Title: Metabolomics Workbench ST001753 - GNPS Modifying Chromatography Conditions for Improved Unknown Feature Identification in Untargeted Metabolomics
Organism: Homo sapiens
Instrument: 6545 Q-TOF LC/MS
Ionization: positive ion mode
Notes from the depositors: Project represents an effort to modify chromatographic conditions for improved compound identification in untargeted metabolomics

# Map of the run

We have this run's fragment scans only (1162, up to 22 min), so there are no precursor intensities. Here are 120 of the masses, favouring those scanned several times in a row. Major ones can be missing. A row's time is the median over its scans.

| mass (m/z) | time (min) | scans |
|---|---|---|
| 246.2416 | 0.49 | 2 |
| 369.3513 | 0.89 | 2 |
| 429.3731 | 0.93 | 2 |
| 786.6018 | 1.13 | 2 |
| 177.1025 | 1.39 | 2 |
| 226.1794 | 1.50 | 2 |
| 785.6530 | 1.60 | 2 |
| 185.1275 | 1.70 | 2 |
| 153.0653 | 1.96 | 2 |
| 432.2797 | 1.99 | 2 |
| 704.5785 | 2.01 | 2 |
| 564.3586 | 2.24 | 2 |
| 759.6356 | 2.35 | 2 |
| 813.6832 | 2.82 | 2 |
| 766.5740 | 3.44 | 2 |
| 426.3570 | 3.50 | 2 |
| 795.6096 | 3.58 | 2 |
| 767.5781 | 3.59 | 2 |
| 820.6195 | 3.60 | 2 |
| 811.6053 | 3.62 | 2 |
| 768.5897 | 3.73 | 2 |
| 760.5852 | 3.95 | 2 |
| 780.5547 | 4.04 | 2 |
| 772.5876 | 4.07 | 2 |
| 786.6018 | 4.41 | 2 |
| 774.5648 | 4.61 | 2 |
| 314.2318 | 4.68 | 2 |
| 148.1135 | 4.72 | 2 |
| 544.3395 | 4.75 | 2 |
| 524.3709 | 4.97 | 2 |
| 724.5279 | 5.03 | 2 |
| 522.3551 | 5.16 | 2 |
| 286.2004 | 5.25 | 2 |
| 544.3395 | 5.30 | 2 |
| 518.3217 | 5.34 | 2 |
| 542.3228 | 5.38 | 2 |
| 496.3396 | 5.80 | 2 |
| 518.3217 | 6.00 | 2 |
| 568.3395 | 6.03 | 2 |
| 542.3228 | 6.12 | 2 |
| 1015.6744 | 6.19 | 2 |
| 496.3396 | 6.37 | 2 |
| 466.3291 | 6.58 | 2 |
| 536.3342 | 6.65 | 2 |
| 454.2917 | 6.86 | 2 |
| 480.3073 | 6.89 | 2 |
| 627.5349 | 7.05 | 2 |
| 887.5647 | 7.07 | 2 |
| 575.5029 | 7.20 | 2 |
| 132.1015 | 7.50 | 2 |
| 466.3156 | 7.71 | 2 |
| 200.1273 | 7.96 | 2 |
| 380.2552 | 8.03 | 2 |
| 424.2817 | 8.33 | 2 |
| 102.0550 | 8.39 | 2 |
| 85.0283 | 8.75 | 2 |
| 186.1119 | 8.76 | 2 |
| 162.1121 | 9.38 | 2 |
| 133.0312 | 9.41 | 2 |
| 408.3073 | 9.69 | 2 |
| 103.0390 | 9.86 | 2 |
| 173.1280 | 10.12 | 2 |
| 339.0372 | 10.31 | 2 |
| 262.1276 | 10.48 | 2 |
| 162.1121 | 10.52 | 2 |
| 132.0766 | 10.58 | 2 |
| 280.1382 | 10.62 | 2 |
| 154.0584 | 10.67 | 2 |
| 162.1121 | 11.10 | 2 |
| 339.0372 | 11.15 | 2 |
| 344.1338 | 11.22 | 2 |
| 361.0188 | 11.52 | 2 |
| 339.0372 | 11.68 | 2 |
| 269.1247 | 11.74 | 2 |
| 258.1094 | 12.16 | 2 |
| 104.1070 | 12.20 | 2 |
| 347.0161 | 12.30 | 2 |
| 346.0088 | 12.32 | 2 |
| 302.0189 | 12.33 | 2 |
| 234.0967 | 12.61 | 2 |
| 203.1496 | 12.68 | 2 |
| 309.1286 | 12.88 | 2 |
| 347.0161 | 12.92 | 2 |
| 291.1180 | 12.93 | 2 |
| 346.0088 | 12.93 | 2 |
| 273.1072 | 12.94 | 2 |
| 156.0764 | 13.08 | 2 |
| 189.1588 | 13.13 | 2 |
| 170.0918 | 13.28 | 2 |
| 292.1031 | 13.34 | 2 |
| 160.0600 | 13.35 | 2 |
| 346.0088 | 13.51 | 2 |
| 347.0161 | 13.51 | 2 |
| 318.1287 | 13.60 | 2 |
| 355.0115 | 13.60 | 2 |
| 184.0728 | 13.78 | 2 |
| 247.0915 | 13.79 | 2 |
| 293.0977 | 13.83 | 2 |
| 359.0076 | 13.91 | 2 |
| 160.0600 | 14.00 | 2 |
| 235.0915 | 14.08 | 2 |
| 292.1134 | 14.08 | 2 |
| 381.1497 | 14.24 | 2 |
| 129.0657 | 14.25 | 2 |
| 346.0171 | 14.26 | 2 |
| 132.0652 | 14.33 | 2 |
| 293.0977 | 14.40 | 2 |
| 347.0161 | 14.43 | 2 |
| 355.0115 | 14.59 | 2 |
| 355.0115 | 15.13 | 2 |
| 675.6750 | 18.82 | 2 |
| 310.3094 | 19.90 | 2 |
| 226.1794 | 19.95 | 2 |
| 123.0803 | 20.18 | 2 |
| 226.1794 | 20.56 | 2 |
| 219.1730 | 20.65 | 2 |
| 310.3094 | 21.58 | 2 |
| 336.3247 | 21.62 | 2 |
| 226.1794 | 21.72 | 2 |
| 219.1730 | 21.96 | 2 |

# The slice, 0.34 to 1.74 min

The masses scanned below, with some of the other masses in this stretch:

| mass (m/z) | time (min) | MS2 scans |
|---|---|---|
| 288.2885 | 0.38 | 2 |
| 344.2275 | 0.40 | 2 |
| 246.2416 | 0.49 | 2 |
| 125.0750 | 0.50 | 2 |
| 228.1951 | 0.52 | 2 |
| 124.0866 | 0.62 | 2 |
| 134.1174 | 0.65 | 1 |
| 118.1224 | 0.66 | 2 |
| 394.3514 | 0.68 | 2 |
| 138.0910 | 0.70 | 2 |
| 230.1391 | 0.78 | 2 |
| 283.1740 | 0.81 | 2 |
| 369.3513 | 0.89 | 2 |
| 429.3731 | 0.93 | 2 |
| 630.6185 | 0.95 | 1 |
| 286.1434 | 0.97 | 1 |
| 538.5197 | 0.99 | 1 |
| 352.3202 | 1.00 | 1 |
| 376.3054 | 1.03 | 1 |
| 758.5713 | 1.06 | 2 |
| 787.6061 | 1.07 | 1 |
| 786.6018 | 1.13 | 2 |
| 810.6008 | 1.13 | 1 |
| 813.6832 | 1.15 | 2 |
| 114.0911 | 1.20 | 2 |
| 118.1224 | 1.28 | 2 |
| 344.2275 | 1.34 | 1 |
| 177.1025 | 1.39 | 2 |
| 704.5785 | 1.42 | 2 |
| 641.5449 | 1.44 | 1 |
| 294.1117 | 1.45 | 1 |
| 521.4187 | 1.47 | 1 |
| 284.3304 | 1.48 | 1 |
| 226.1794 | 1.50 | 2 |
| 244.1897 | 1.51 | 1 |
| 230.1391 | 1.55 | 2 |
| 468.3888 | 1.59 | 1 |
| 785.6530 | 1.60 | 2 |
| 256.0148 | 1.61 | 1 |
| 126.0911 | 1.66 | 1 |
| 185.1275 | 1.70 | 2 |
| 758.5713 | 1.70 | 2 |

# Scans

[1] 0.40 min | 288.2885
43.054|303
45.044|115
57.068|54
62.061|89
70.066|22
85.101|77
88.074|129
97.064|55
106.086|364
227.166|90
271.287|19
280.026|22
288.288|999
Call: Ion formula C17H38NO2+; adduct and structure open.
Peaks:
- 43.054 C3H7+
- 85.101 C6H13+
- 97.064 C6H9O+
- 288.288 C17H38NO2+ precursor

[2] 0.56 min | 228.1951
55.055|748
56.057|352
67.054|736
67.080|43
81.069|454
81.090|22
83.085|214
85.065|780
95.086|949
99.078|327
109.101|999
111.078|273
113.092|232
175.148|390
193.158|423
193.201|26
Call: Ion formula C13H26NO2+; adduct and structure open.
Peaks:
- 55.055 C4H7+ (loss of C9H19NO2)
- 67.054 C5H7+ (loss of C8H19NO2)
- 81.069 C6H9+ (loss of C7H17NO2)
- 83.085 C6H11+ (loss of C7H15NO2)
- 85.065 C5H9O+ (loss of C8H17NO)
- 95.086 C7H11+ (loss of C6H15NO2)
- 109.101 C8H13+ (loss of C5H13NO2)
- 175.148 C13H19+ (loss of 2 H2O + NH3)
- 193.158 C13H21O+ (loss of H2O + NH3)

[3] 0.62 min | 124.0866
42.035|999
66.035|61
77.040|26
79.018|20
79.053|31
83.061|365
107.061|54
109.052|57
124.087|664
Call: Ion formula C6H10N3+; adduct and structure open.
Peaks:
- 42.035 C2H4N+ (loss of C4H6N2)
- 66.035 C4H4N+ (loss of C2H6N2)
- 83.061 C4H7N2+ (loss of C2H3N)
- 107.061 C6H7N2+ (loss of NH3)
- 124.087 C6H10N3+ precursor

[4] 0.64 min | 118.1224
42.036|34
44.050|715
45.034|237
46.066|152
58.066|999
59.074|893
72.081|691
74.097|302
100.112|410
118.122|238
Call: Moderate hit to N,N-Diethylethanolamine, CCN(CC)CCO; C6H15NO as [M+H]+. The formula is firmer than the structure. Belongs to Organic nitrogen compounds > Organonitrogen compounds.
Peaks:
- 44.050 C2H6N+ (loss of C4H10O)
- 45.034 C2H5O+ (loss of C4H11N)
- 46.066 C2H8N+ (loss of C4H8O)
- 58.066 C3H8N+ (loss of C3H8O)
- 72.081 C4H10N+ (loss of C2H6O)
- 74.097 C4H12N+ (loss of C2H4O)
- 100.112 C6H14N+ (loss of H2O)
- 118.122 C6H16NO+ precursor

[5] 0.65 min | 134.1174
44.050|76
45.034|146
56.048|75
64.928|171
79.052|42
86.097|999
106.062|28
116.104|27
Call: C6H16NO2+; most likely C6H15NO2 as [M+H]+. No structure assigned.
Peaks:
- 44.050 C2H6N+ (loss of C4H10O2)
- 45.034 C2H5O+ (loss of C4H11NO)
- 86.097 C5H12N+ (loss of CH4O2)

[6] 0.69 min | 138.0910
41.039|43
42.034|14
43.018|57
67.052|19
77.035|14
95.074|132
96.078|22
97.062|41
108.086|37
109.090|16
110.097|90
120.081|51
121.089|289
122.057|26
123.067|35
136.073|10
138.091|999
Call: Ion formula C8H12NO+; adduct and structure open.
Chance of each structure:
- 2,4,6-Trimethylpyridine 1-oxide, Cc1cc(C)[n+]([O-])c(C)c1 as [M+H]+ (17%)
- 1-hydroxy-3,4,5-trimethylpyridin-1-ium, Cc1c[n+](O)cc(C)c1C as [M]+ (9%)
- 1-hydroxy-2,3,4-trimethylpyridin-1-ium, Cc1cc[n+](O)c(C)c1C as [M]+ (9%)
- 1-hydroxy-2,3,6-trimethylpyridin-1-ium, Cc1ccc(C)[n+](O)c1C as [M]+ (8%)
- 2,4,5-trimethyl-1-oxidopyridin-1-ium, Cc1cc(C)[n+]([O-])cc1C as [M+H]+ (4%)
- something else (53%)
Peaks:
- 41.039 C3H5+ (loss of C5H7NO)
- 42.034 C2H4N+ (loss of C6H8O)
- 43.018 C2H3O+ (loss of C6H9N)
- 110.097 C7H12N+ (loss of CO)
- 120.081 C8H10N+ (loss of H2O)
- 121.089 C8H11N+•
- 123.067 C7H9NO+•
- 138.091 C8H12NO+ precursor

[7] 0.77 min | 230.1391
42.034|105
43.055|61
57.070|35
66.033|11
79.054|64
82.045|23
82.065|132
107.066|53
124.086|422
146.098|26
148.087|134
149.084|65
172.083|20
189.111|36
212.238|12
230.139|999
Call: Ion formula C12H16N5+; adduct and structure open. Likely class: Diazines.
Peaks:
- 42.034 C2H4N+ (loss of C10H12N4)
- 43.055 C3H7+ (loss of C9H9N5)
- 57.070 C4H9+ (loss of C8H7N5)
- 79.054 C6H7+ (loss of C6H9N5)
- 82.065 C5H8N+ (loss of C7H8N4)
- 124.086 C6H10N3+ (loss of C6H6N2)
- 148.087 C8H10N3+ (loss of C4H6N2)
- 230.139 C12H16N5+ precursor

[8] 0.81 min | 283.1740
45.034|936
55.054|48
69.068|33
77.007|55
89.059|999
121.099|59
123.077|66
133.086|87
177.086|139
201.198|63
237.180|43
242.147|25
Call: [M+H]+ of C12H26O7: Hexaethylene glycol, OCCOCCOCCOCCOCCOCCO, or an isomer much like it. Likely class: Organooxygen compounds.
Chance of each structure for C12H26O7 [M+H]+:
- Hexaethylene glycol, OCCOCCOCCOCCOCCOCCO (47%)
- something else (53%)
Peaks:
- 45.034 C2H5O+
- 55.054 C4H7+
- 89.059 C4H9O2+ (loss of C8H18O5)
- 133.086 C6H13O3+ (loss of C6H14O4)

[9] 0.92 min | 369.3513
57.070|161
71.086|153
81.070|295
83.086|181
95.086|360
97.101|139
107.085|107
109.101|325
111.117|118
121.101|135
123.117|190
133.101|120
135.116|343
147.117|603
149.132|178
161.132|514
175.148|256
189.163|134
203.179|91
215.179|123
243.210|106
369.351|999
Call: Ion formula C27H45+; adduct and structure open. Likely class: Steroids and steroid derivatives.
Peaks:
- 57.070 C4H9+
- 71.086 C5H11+
- 81.070 C6H9+
- 83.086 C6H11+
- 95.086 C7H11+
- 97.101 C7H13+
- 107.085 C8H11+
- 109.101 C8H13+
- 111.117 C8H15+
- 121.101 C9H13+
- 123.117 C9H15+
- 133.101 C10H13+
- 135.116 C10H15+
- 147.117 C11H15+
- 149.132 C11H17+
- 161.132 C12H17+
- 175.148 C13H19+ (loss of C14H26)
- 189.163 C14H21+ (loss of C13H24)
- 203.179 C15H23+ (loss of C12H22)
- 215.179 C16H23+ (loss of C11H22)
- 243.210 C18H27+ (loss of C9H18)
- 369.351 C27H45+ precursor

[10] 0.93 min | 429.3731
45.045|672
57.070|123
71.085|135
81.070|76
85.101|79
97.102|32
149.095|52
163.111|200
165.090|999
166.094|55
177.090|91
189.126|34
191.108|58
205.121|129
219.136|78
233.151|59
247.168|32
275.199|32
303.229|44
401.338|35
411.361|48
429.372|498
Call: Ion formula C29H49O2+; adduct and structure open. Likely class: Prenol lipids.
Chance of each structure:
- Cc1c(C)c2c(c(C)c1O)C=CC(C)(CCCC(C)CCCC(C)CCCC(C)C)O2 as [M+H]+ (12%)
- Tocopherylquinone, CC1=C(C)C(=O)C(CCC(C)(O)CCCC(C)CCCC(C)CCCC(C)C)=C(C)C1=O as [M+H-H2O]+ (9%)
- Cc1c(C)c2c(c(C)c1O)CCC(C)(CCCC(C)CCCC(C)CCCC(C)(C)O)O2 as [M+H-H2O]+ (4%)
- 13-hydroxy-alpha-tocopherol, Cc1c(C)c2c(c(C)c1O)CCC(C)(CCCC(C)CCCC(C)CCCC(C)CO)O2 as [M+H-H2O]+ (3%)
- something else (72%)
Peaks:
- 57.070 C4H9+
- 71.085 C5H11+
- 81.070 C6H9+
- 85.101 C6H13+
- 163.111 C11H15O+
- 165.090 C10H13O2+
- 177.090 C11H13O2+
- 205.121 C13H17O2+
- 411.361 C29H47O+ (loss of H2O)
- 429.372 C29H49O2+ precursor

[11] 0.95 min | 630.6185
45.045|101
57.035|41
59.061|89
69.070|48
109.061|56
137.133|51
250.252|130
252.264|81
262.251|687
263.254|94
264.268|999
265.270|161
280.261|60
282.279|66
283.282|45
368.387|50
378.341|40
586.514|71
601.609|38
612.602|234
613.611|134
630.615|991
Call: Level 3: Cer 42:2;O2 | C42H81NO3 | [M+H-H2O]+. Sum composition; the individual chains are not resolved.
Peaks:
- 69.070 C5H9+
- 137.133 C10H17+
- 250.252 C17H32N+
- 262.251 C18H32N+
- 264.268 C18H34N+
- 282.279 C18H36NO+
- 368.387 C24H50NO+
- 613.611 C42H79NO+•
- 630.615 C42H80NO2+ precursor

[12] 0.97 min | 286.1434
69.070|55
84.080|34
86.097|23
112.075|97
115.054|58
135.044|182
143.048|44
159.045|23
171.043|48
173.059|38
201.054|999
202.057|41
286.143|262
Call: Putatively Piperine (C17H19NO3, [M+H]+): O=C(C=CC=Cc1ccc2c(c1)OCO2)N1CCCCC1. Compound class: Alkaloids and derivatives.
Peaks:
- 69.070 C5H9+
- 84.080 C5H10N+ tetrahydropyridinium (piperidine type)
- 86.097 C5H12N+ (piece *N1CCCCC1)
- 112.075 C6H10NO+ (piece *C(=O)N1CCCCC1)
- 115.054 C9H7+ (loss of C8H13NO3)
- 135.044 C8H7O2+ (loss of C9H13NO)
- 143.048 C10H7O+ (loss of C7H13NO2)
- 159.045 C10H7O2+ (loss of C7H13NO)
- 171.043 C11H7O2+ (loss of C6H13NO)
- 173.059 C11H9O2+ (piece *C=CC=Cc1ccc2c(c1)OCO2)
- 201.054 C12H9O3+ (piece *C(=O)C=CC=Cc1ccc2c(c1)OCO2)
- 286.143 C17H20NO3+ precursor

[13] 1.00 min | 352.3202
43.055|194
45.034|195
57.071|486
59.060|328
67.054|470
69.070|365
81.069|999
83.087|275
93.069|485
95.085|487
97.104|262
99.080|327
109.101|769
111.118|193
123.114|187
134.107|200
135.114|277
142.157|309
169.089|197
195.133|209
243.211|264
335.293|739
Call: Ion formula C22H42NO2+; adduct and structure open.
Peaks:
- 45.034 C2H5O+
- 57.071 C4H9+
- 67.054 C5H7+
- 69.070 C5H9+
- 81.069 C6H9+
- 93.069 C7H9+
- 95.085 C7H11+
- 99.080 C6H11O+
- 109.101 C8H13+
- 335.293 C22H39O2+ (loss of NH3)

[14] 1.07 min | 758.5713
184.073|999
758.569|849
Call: C42H81NO8P+; most likely C42H80NO8P as [M+H]+. No structure assigned. Likely class: Glycerophospholipids.
Peaks:
- 184.073 C5H15NO4P+
- 758.569 C42H81NO8P+ precursor

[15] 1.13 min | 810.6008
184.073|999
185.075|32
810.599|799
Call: Lipid PC 38:4 (C46H84NO8P, [M+H]+); chains and positions are not fixed.
Peaks:
- 184.073 C5H15NO4P+
- 810.599 C46H85NO8P+ precursor

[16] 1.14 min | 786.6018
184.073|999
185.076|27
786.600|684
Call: Ion formula C44H85NO8P+; adduct and structure open. Likely class: Glycerophospholipids.
Peaks:
- 184.073 C5H15NO4P+
- 786.600 C44H85NO8P+ precursor

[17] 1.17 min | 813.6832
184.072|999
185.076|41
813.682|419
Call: Lipid SM 42:2;O2 (C47H93N2O6P, [M+H]+); chains and positions are not fixed.
Peaks:
- 184.072 C5H15NO4P+
- 813.682 C47H94N2O6P+ precursor

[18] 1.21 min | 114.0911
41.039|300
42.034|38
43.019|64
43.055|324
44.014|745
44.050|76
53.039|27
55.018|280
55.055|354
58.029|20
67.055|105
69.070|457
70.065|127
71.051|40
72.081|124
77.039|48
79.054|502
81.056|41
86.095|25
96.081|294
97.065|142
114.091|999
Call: Caprolactam, OC1=NCCCCC1; C6H11NO, [M+H]+. No standard was run. Likely class: Lactams.
Chance of each structure for C6H11NO [M+H]+:
- Caprolactam, OC1=NCCCCC1 (94%)
- Cyclohexanone oxime, ON=C1CCCCC1 (3%)
- something else (3%)
Peaks:
- 41.039 C3H5+ (loss of C3H7NO)
- 42.034 C2H4N+ (loss of C4H8O)
- 43.019 C2H3O+ (loss of C4H9N)
- 44.014 CH2NO+ (loss of C5H10)
- 44.050 C2H6N+ (loss of C4H6O)
- 55.018 C3H3O+ (loss of C3H9N)
- 55.055 C4H7+ (loss of C2H5NO)
- 67.055 C5H7+ (loss of CH5NO)
- 69.070 C5H9+ (loss of CH3NO)
- 70.065 C4H8N+ (loss of C2H4O)
- 72.081 C4H10N+ (loss of C2H2O)
- 79.054 C6H7+ (loss of H2O + NH3)
- 96.081 C6H10N+ (loss of H2O)
- 97.065 C6H9O+ (loss of NH3)
- 114.091 C6H12NO+ precursor

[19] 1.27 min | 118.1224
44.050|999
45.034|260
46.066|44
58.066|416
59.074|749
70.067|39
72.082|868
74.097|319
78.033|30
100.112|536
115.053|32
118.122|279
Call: Level 2: N,N-Diethylethanolamine | C6H15NO | [M+H]+ | CCN(CC)CCO. Class: Organic nitrogen compounds / Organonitrogen compounds.
Peaks:
- 44.050 C2H6N+ (loss of C4H10O)
- 45.034 C2H5O+ (loss of C4H11N)
- 58.066 C3H8N+ (loss of C3H8O)
- 72.082 C4H10N+ (loss of C2H6O)
- 74.097 C4H12N+ (loss of C2H4O)
- 100.112 C6H14N+ (loss of H2O)
- 118.122 C6H16NO+ precursor

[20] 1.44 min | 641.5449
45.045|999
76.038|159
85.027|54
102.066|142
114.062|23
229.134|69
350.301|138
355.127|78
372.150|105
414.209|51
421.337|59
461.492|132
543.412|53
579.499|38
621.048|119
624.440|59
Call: Fragments with one fitting formula: 102.066 C3H8N3O+, 76.038 C2H6NO2+.

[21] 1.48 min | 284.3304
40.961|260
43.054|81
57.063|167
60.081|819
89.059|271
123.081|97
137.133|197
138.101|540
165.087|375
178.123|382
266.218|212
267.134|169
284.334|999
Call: Fragments with one fitting formula: 60.081 C3H10N+, 43.054 C3H7+.

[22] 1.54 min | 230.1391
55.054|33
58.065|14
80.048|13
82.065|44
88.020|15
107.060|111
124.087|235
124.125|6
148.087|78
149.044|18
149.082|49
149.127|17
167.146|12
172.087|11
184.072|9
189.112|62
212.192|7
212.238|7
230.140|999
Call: Ion formula C12H16N5+; adduct and structure open. Likely class: Diazines.
Peaks:
- 55.054 C4H7+ (loss of C8H9N5)
- 58.065 C3H8N+ (loss of C9H8N4)
- 82.065 C5H8N+ (loss of C7H8N4)
- 107.060 C6H7N2+ (loss of C6H9N3)
- 124.087 C6H10N3+ (loss of C6H6N2)
- 148.087 C8H10N3+ (loss of C4H6N2)
- 149.082 C7H9N4+ (loss of C5H7N)
- 172.087 C10H10N3+ (loss of C2H6N2)
- 189.112 C10H13N4+ (loss of C2H3N)
- 230.140 C12H16N5+ precursor

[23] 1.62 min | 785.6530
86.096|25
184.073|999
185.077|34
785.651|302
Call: Lipid SM 40:2;O2 (C45H89N2O6P, [M+H]+); chains and positions are not fixed.
Peaks:
- 184.073 C5H15NO4P+
- 785.651 C45H90N2O6P+ precursor

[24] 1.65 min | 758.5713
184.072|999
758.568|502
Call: Fragments are those of a phosphatidylcholine. Mass fits PC 34:2, C42H80NO8P, as [M+H]+.
Peaks:
- 184.072 C5H15NO4P+
- 758.568 C42H81NO8P+ precursor

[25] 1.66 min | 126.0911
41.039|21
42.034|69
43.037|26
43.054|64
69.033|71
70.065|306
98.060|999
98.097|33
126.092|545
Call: Ion formula C7H12NO+; adduct and structure open. May be an in-source fragment.
Peaks:
- 42.034 C2H4N+ (loss of C5H8O)
- 43.054 C3H7+ (loss of C4H5NO)
- 69.033 C4H5O+ (loss of C3H7N)
- 70.065 C4H8N+ (loss of C3H4O)
- 98.060 C5H8NO+ (loss of C2H4)
- 126.092 C7H12NO+ precursor

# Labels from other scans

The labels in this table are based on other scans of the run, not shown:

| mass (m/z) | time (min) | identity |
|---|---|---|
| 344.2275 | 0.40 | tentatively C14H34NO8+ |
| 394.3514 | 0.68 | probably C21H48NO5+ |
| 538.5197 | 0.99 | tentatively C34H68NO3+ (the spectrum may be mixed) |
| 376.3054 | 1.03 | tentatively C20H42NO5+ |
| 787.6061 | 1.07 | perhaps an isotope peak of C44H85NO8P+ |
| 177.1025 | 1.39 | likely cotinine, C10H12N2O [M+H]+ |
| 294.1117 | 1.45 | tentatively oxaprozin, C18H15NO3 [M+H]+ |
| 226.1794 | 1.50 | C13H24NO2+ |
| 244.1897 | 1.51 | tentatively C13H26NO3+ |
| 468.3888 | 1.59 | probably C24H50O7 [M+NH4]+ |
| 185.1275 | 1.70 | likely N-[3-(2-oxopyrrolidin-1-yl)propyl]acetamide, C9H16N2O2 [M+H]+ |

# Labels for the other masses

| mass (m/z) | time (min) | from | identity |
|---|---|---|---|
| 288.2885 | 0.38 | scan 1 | C17H38NO2+ |
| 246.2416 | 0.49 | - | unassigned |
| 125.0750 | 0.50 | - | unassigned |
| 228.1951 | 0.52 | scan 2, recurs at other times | C13H26NO2+ (perhaps background, or a peak's tail) |
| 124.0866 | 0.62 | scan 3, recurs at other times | C6H10N3+ (perhaps background, or a peak's tail) |
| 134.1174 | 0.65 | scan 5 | probably C6H15NO2 [M+H]+ |
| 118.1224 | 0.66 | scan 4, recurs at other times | tentatively N,N-Diethylethanolamine or an isomer, C6H15NO [M+H]+, usually a lab contaminant (perhaps background, or a peak's tail) |
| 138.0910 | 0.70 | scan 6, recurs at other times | C8H12NO+ (perhaps background, or a peak's tail) |
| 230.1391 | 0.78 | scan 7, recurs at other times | C12H16N5+ (perhaps background, or a peak's tail) |
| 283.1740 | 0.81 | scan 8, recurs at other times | Hexaethylene glycol or an isomer, C12H26O7 [M+H]+, usually a lab contaminant (perhaps background, or a peak's tail) |
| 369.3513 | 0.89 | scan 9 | C27H45+ |
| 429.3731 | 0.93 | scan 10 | C29H49O2+ |
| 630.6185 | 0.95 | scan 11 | Cer 42:2;O2, C42H81NO3 [M+H-H2O]+ |
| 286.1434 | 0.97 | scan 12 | putatively Piperine, C17H19NO3 [M+H]+ |
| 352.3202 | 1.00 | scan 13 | C22H42NO2+ |
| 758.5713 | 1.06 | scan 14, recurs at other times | probably C42H80NO8P [M+H]+ (perhaps background, or a peak's tail) |
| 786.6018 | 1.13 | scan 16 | C44H85NO8P+ |
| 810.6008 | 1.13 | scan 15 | PC 38:4, C46H84NO8P [M+H]+ |
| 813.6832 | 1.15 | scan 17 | SM 42:2;O2, C47H93N2O6P [M+H]+ |
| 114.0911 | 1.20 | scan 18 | Caprolactam, C6H11NO [M+H]+, usually a lab contaminant |
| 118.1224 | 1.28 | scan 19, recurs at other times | putatively N,N-Diethylethanolamine, C6H15NO [M+H]+, usually a lab contaminant (perhaps background, or a peak's tail) |
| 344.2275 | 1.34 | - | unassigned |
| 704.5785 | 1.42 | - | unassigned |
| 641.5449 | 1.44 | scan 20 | unassigned |
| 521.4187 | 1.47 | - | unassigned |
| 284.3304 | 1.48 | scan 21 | unassigned |
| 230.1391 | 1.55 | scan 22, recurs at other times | C12H16N5+ (perhaps background, or a peak's tail) |
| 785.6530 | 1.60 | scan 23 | SM 40:2;O2, C45H89N2O6P [M+H]+ |
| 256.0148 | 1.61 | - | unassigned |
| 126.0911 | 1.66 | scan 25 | C7H12NO+ |
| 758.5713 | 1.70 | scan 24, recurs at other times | PC 34:2, C42H80NO8P [M+H]+ (perhaps background, or a peak's tail) |